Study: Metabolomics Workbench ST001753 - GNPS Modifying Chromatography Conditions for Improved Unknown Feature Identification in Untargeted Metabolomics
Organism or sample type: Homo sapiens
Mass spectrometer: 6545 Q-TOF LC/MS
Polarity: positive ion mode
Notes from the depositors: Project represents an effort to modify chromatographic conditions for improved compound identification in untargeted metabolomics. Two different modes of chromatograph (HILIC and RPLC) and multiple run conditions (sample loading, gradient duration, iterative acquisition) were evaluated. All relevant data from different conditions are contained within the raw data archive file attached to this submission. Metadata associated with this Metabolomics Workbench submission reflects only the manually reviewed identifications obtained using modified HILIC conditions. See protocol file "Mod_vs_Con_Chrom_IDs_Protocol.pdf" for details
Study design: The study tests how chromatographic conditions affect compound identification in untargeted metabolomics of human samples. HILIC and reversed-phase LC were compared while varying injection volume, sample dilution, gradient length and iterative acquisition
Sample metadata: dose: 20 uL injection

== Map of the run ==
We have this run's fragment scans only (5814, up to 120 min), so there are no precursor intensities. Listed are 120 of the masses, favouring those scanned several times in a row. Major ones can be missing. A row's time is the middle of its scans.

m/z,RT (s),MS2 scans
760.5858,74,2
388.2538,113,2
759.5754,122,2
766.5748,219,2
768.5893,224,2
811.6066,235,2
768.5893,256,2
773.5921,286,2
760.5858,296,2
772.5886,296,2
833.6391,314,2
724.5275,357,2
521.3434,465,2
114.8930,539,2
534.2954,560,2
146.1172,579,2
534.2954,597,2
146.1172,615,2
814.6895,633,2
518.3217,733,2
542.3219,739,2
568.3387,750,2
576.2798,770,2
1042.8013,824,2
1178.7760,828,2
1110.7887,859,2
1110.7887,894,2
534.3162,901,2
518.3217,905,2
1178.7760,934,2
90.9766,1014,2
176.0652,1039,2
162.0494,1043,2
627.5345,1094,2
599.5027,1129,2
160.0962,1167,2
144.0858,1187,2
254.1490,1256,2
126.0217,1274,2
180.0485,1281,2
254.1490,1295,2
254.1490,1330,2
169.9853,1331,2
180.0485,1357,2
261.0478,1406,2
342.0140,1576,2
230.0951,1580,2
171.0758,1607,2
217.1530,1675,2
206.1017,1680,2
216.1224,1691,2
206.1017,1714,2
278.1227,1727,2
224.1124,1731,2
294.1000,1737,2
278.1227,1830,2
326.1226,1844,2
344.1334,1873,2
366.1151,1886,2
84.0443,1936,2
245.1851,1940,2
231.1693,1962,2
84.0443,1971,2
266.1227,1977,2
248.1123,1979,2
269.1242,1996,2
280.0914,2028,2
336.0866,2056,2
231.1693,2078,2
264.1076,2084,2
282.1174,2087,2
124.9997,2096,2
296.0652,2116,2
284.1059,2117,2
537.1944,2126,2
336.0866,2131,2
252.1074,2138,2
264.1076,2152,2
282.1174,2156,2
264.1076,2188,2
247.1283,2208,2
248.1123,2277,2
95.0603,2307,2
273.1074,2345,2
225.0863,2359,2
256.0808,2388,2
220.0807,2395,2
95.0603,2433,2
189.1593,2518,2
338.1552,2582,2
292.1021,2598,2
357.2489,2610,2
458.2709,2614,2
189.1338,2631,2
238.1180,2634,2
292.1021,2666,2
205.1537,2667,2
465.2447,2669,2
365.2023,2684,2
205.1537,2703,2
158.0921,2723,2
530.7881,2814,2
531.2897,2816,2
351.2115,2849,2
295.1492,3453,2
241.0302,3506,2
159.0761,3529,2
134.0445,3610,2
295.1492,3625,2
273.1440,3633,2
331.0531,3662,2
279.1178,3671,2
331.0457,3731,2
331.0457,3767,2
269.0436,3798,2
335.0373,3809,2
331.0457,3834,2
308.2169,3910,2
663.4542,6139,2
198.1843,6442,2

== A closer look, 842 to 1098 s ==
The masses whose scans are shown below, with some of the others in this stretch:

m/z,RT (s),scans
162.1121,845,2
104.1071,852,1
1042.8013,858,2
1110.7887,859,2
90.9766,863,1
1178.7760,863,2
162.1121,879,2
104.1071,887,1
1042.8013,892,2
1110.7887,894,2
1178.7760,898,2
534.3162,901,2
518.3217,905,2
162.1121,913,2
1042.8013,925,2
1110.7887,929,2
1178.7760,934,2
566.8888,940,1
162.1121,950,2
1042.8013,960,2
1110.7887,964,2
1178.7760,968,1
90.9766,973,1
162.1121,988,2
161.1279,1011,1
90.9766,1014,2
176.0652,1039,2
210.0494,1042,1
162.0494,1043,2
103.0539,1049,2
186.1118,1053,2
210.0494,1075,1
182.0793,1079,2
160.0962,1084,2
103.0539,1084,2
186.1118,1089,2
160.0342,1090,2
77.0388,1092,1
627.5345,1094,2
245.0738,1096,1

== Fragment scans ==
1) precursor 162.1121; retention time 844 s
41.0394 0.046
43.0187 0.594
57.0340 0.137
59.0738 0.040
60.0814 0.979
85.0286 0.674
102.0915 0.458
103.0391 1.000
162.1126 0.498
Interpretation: Composition C7H16NO3+; not identified further. (p = 1.00). Likely class: Organonitrogen compounds.
Annotated peaks:
- m/z 41.0394 C3H5+ (loss of C4H11NO3)
- m/z 43.0187 C2H3O+ (loss of C5H13NO2)
- m/z 57.0340 C3H5O+ (loss of C4H11NO2)
- m/z 60.0814 C3H10N+ (loss of C4H6O3)
- m/z 85.0286 C4H5O2+
- m/z 102.0915 C5H12NO+ (loss of C2H4O2)
- m/z 103.0391 C4H7O3+ (loss of C3H9N)
- m/z 162.1126 C7H16NO3+ (precursor)

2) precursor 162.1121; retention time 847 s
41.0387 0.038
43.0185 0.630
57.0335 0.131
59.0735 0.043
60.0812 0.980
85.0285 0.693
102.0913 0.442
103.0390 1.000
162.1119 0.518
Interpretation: Composition C7H16NO3+; not identified further. (p = 1.00). Likely class: Organonitrogen compounds.
Annotated peaks:
- m/z 43.0185 C2H3O+ (loss of C5H13NO2)
- m/z 57.0335 C3H5O+ (loss of C4H11NO2)
- m/z 60.0812 C3H10N+ (loss of C4H6O3)
- m/z 85.0285 C4H5O2+
- m/z 102.0913 C5H12NO+ (loss of C2H4O2)
- m/z 103.0390 C4H7O3+ (loss of C3H9N)
- m/z 162.1119 C7H16NO3+ (precursor)

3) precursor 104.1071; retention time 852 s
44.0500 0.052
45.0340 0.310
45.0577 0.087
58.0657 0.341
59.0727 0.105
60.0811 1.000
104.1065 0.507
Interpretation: C5H14NO, seen as [M]+. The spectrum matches Choline, [N+](C)(C)(C)CCO (MSI level 2). Belongs to Organic nitrogen compounds / Organonitrogen compounds.
Annotated peaks:
- m/z 44.0500 C2H6N+ (loss of C3H8O)
- m/z 45.0340 C2H5O+ (loss of C3H9N)
- m/z 58.0657 C3H8N+ dimethyliminium
- m/z 60.0811 C3H10N+ protonated trimethylamine
- m/z 104.1065 C5H14NO+ (precursor)

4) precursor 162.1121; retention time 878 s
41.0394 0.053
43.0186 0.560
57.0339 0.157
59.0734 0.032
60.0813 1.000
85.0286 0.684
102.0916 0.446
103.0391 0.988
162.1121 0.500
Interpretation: Composition C7H16NO3+; not identified further. (p = 1.00). Likely class: Organonitrogen compounds.
Annotated peaks:
- m/z 41.0394 C3H5+ (loss of C4H11NO3)
- m/z 43.0186 C2H3O+ (loss of C5H13NO2)
- m/z 57.0339 C3H5O+ (loss of C4H11NO2)
- m/z 60.0813 C3H10N+ (loss of C4H6O3)
- m/z 85.0286 C4H5O2+
- m/z 102.0916 C5H12NO+ (loss of C2H4O2)
- m/z 103.0391 C4H7O3+ (loss of C3H9N)
- m/z 162.1121 C7H16NO3+ (precursor)

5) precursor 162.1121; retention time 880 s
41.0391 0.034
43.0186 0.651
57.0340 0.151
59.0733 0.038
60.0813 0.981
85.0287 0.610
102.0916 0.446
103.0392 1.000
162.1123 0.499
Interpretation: Composition C7H16NO3+; not identified further. (p = 1.00). Likely class: Organonitrogen compounds.
Annotated peaks:
- m/z 43.0186 C2H3O+ (loss of C5H13NO2)
- m/z 57.0340 C3H5O+ (loss of C4H11NO2)
- m/z 60.0813 C3H10N+ (loss of C4H6O3)
- m/z 85.0287 C4H5O2+
- m/z 102.0916 C5H12NO+ (loss of C2H4O2)
- m/z 103.0392 C4H7O3+ (loss of C3H9N)
- m/z 162.1123 C7H16NO3+ (precursor)

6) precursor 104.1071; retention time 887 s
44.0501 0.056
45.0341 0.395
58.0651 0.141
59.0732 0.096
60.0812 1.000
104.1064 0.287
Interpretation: [M]+ of Choline (C5H14NO); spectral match. C(O)C[N+](C)(C)C. (Organonitrogen compounds).
Annotated peaks:
- m/z 44.0501 C2H6N+ (loss of C3H8O)
- m/z 45.0341 C2H5O+ (loss of C3H9N)
- m/z 58.0651 C3H8N+ dimethyliminium
- m/z 60.0812 C3H10N+ protonated trimethylamine
- m/z 104.1064 C5H14NO+ (precursor)

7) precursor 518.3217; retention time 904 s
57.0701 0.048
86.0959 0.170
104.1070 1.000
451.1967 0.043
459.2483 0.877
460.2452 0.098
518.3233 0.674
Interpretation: Lipid LPC 16:0 (C24H50NO7P, [M+Na]+); chains and positions are not fixed. (p = 0.96).
Annotated peaks:
- m/z 57.0701 C4H9+
- m/z 86.0959 C5H12N+
- m/z 104.1070 C5H14NO+
- m/z 459.2483 C21H41NaO7P+ (loss of C3H9N)
- m/z 460.2452 C20H40NNaO7P+ (loss of C4H10)
- m/z 518.3233 C24H50NNaO7P+ (precursor)

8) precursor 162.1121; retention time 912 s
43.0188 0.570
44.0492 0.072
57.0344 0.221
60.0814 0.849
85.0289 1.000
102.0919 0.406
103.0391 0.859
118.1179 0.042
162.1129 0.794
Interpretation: Composition C7H16NO3+; not identified further. (p = 1.00). Likely class: Organonitrogen compounds.
Annotated peaks:
- m/z 43.0188 C2H3O+ (loss of C5H13NO2)
- m/z 44.0492 C2H6N+ (loss of C5H10O3)
- m/z 57.0344 C3H5O+ (loss of C4H11NO2)
- m/z 60.0814 C3H10N+ (loss of C4H6O3)
- m/z 85.0289 C4H5O2+
- m/z 102.0919 C5H12NO+ (loss of C2H4O2)
- m/z 103.0391 C4H7O3+ (loss of C3H9N)
- m/z 162.1129 C7H16NO3+ (precursor)

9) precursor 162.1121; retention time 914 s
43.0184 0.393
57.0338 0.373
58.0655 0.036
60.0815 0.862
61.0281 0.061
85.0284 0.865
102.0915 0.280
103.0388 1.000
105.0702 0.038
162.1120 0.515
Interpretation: Composition C7H16NO3+; not identified further. (p = 1.00). Likely class: Organonitrogen compounds.
Annotated peaks:
- m/z 43.0184 C2H3O+ (loss of C5H13NO2)
- m/z 57.0338 C3H5O+ (loss of C4H11NO2)
- m/z 60.0815 C3H10N+ (loss of C4H6O3)
- m/z 61.0281 C2H5O2+ (loss of C5H11NO)
- m/z 85.0284 C4H5O2+
- m/z 102.0915 C5H12NO+ (loss of C2H4O2)
- m/z 103.0388 C4H7O3+ (loss of C3H9N)
- m/z 162.1120 C7H16NO3+ (precursor)

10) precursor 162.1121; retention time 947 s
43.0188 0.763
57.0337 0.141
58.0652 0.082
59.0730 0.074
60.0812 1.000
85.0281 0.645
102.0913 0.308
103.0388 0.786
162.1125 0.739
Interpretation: Composition C7H16NO3+; not identified further. (p = 1.00). Likely class: Organonitrogen compounds.
Annotated peaks:
- m/z 43.0188 C2H3O+ (loss of C5H13NO2)
- m/z 57.0337 C3H5O+ (loss of C4H11NO2)
- m/z 58.0652 C3H8N+ (loss of C4H8O3)
- m/z 60.0812 C3H10N+ (loss of C4H6O3)
- m/z 85.0281 C4H5O2+
- m/z 102.0913 C5H12NO+ (loss of C2H4O2)
- m/z 103.0388 C4H7O3+ (loss of C3H9N)
- m/z 162.1125 C7H16NO3+ (precursor)

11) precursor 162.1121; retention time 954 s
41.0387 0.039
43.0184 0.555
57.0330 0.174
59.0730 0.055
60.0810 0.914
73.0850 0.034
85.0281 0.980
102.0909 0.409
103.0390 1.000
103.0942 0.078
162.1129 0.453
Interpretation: Composition C7H16NO3+; not identified further. (p = 1.00). Likely class: Organonitrogen compounds.
Annotated peaks:
- m/z 43.0184 C2H3O+ (loss of C5H13NO2)
- m/z 57.0330 C3H5O+ (loss of C4H11NO2)
- m/z 60.0810 C3H10N+ (loss of C4H6O3)
- m/z 85.0281 C4H5O2+
- m/z 102.0909 C5H12NO+ (loss of C2H4O2)
- m/z 103.0390 C4H7O3+ (loss of C3H9N)
- m/z 162.1129 C7H16NO3+ (precursor)

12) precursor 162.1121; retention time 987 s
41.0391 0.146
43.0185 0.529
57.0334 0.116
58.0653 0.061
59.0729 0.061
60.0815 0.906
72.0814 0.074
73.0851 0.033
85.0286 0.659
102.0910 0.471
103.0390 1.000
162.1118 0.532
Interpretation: Composition C7H16NO3+; not identified further. (p = 1.00). Likely class: Organonitrogen compounds.
Annotated peaks:
- m/z 41.0391 C3H5+ (loss of C4H11NO3)
- m/z 43.0185 C2H3O+ (loss of C5H13NO2)
- m/z 57.0334 C3H5O+ (loss of C4H11NO2)
- m/z 58.0653 C3H8N+ (loss of C4H8O3)
- m/z 60.0815 C3H10N+ (loss of C4H6O3)
- m/z 72.0814 C4H10N+ (loss of C3H6O3)
- m/z 85.0286 C4H5O2+
- m/z 102.0910 C5H12NO+ (loss of C2H4O2)
- m/z 103.0390 C4H7O3+ (loss of C3H9N)
- m/z 162.1118 C7H16NO3+ (precursor)

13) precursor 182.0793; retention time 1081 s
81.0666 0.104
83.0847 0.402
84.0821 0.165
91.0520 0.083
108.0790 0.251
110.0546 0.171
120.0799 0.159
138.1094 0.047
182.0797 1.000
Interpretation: Ion C7H13NNaO3+, likely [M+Na]+ of C7H13NO3; structure open. A better scan would help confirm this. (p = 0.72).
Annotated peaks:
- m/z 83.0847 C6H11+ (loss of CH2NNaO3)
- m/z 108.0790 C5H11NNa+ (loss of C2H2O3)
- m/z 182.0797 C7H13NNaO3+ (precursor)

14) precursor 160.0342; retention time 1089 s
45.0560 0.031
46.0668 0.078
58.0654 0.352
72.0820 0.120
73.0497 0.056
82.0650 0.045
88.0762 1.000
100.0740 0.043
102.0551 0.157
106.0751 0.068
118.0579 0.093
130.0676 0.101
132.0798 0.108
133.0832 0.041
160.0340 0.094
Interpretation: No confident match or formula.

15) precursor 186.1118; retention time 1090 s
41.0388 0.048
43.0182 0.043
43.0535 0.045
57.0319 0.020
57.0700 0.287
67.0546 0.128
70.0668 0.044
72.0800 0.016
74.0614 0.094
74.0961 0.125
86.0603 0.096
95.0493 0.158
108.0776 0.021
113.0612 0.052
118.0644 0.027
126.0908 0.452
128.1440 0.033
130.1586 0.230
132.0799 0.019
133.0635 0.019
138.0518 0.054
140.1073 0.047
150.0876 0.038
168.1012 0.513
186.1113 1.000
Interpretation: Composition C9H16NO3+; not identified further. (p = 0.92).
Annotated peaks:
- m/z 41.0388 C3H5+ (loss of C6H11NO3)
- m/z 43.0182 C2H3O+ (loss of C7H13NO2)
- m/z 43.0535 C3H7+ (loss of C6H9NO3)
- m/z 57.0700 C4H9+ (loss of C5H7NO3)
- m/z 67.0546 C5H7+ (loss of C4H9NO3)
- m/z 74.0961 C4H12N+ (loss of C5H4O3)
- m/z 86.0603 C4H8NO+ (loss of C5H8O2)
- m/z 95.0493 C6H7O+ (loss of C3H9NO2)
- m/z 118.0644 C8H8N+
- m/z 126.0908 C7H12NO+ (loss of C2H4O2)
- m/z 140.1073 C8H14NO+ (loss of CH2O2)
- m/z 168.1012 C9H14NO2+ (loss of H2O)
- m/z 186.1113 C9H16NO3+ (precursor)

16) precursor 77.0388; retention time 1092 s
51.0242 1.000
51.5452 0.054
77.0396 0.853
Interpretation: Best ion formula, uncertain: C6H5+. Possibly formed in the source.

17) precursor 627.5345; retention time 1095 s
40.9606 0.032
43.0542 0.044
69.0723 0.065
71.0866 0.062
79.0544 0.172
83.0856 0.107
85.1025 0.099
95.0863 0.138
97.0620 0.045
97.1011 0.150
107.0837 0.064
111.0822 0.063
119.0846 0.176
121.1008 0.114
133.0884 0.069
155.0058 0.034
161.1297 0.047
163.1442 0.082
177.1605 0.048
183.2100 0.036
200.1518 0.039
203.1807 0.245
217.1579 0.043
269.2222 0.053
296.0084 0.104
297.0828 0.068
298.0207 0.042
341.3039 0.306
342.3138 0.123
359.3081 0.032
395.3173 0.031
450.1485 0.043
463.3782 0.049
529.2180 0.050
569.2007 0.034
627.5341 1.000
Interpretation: Best ion formula, uncertain: C41H71O4+. A better scan would help confirm this. (p = 0.73).
Annotated peaks:
- m/z 43.0542 C3H7+
- m/z 79.0544 C6H7+
- m/z 83.0856 C6H11+
- m/z 95.0863 C7H11+
- m/z 97.1011 C7H13+
- m/z 119.0846 C9H11+
- m/z 121.1008 C9H13+
- m/z 183.2100 C13H27+
- m/z 217.1579 C15H21O+
- m/z 341.3039 C21H41O3+
- m/z 395.3173 C24H43O4+
- m/z 463.3782 C29H51O4+ (loss of C12H20)
- m/z 627.5341 C41H71O4+ (precursor)

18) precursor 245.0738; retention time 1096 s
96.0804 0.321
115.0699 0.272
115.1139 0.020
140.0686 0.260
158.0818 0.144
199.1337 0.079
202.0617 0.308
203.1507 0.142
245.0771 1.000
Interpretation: Unknown.

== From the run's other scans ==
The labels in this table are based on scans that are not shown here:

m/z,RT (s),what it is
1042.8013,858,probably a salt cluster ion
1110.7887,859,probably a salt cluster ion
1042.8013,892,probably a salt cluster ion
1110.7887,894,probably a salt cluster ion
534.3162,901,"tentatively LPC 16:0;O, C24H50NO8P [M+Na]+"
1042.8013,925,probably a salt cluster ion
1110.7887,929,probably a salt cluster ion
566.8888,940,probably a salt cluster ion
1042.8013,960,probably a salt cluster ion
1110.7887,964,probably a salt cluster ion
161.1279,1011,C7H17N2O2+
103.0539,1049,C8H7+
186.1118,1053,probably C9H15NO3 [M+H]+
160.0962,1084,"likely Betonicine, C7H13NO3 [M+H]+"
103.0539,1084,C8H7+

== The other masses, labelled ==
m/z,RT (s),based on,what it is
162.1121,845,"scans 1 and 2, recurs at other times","C7H16NO3+ (perhaps background, or a peak's tail)"
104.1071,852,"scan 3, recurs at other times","putatively Choline, C5H14NO [M]+ (perhaps background, or a peak's tail)"
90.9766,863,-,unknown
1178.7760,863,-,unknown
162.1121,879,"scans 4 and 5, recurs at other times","C7H16NO3+ (perhaps background, or a peak's tail)"
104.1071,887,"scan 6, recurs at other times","putatively Choline, C5H14NO [M]+ (perhaps background, or a peak's tail)"
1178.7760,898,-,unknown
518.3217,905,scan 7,"LPC 16:0, C24H50NO7P [M+Na]+"
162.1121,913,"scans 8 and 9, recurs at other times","C7H16NO3+ (perhaps background, or a peak's tail)"
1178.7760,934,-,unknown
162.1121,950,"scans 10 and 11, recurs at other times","C7H16NO3+ (perhaps background, or a peak's tail)"
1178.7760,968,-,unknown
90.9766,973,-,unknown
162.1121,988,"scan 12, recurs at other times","C7H16NO3+ (perhaps background, or a peak's tail)"
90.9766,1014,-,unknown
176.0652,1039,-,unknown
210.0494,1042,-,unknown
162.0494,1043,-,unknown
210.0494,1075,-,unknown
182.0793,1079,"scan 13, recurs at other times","probably C7H13NO3 [M+Na]+ (perhaps background, or a peak's tail)"
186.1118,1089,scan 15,C9H16NO3+
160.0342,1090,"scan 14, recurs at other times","unknown (perhaps background, or a peak's tail)"
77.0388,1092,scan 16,tentatively C6H5+
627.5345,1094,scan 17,tentatively C41H71O4+
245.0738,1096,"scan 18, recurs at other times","unknown (perhaps background, or a peak's tail)"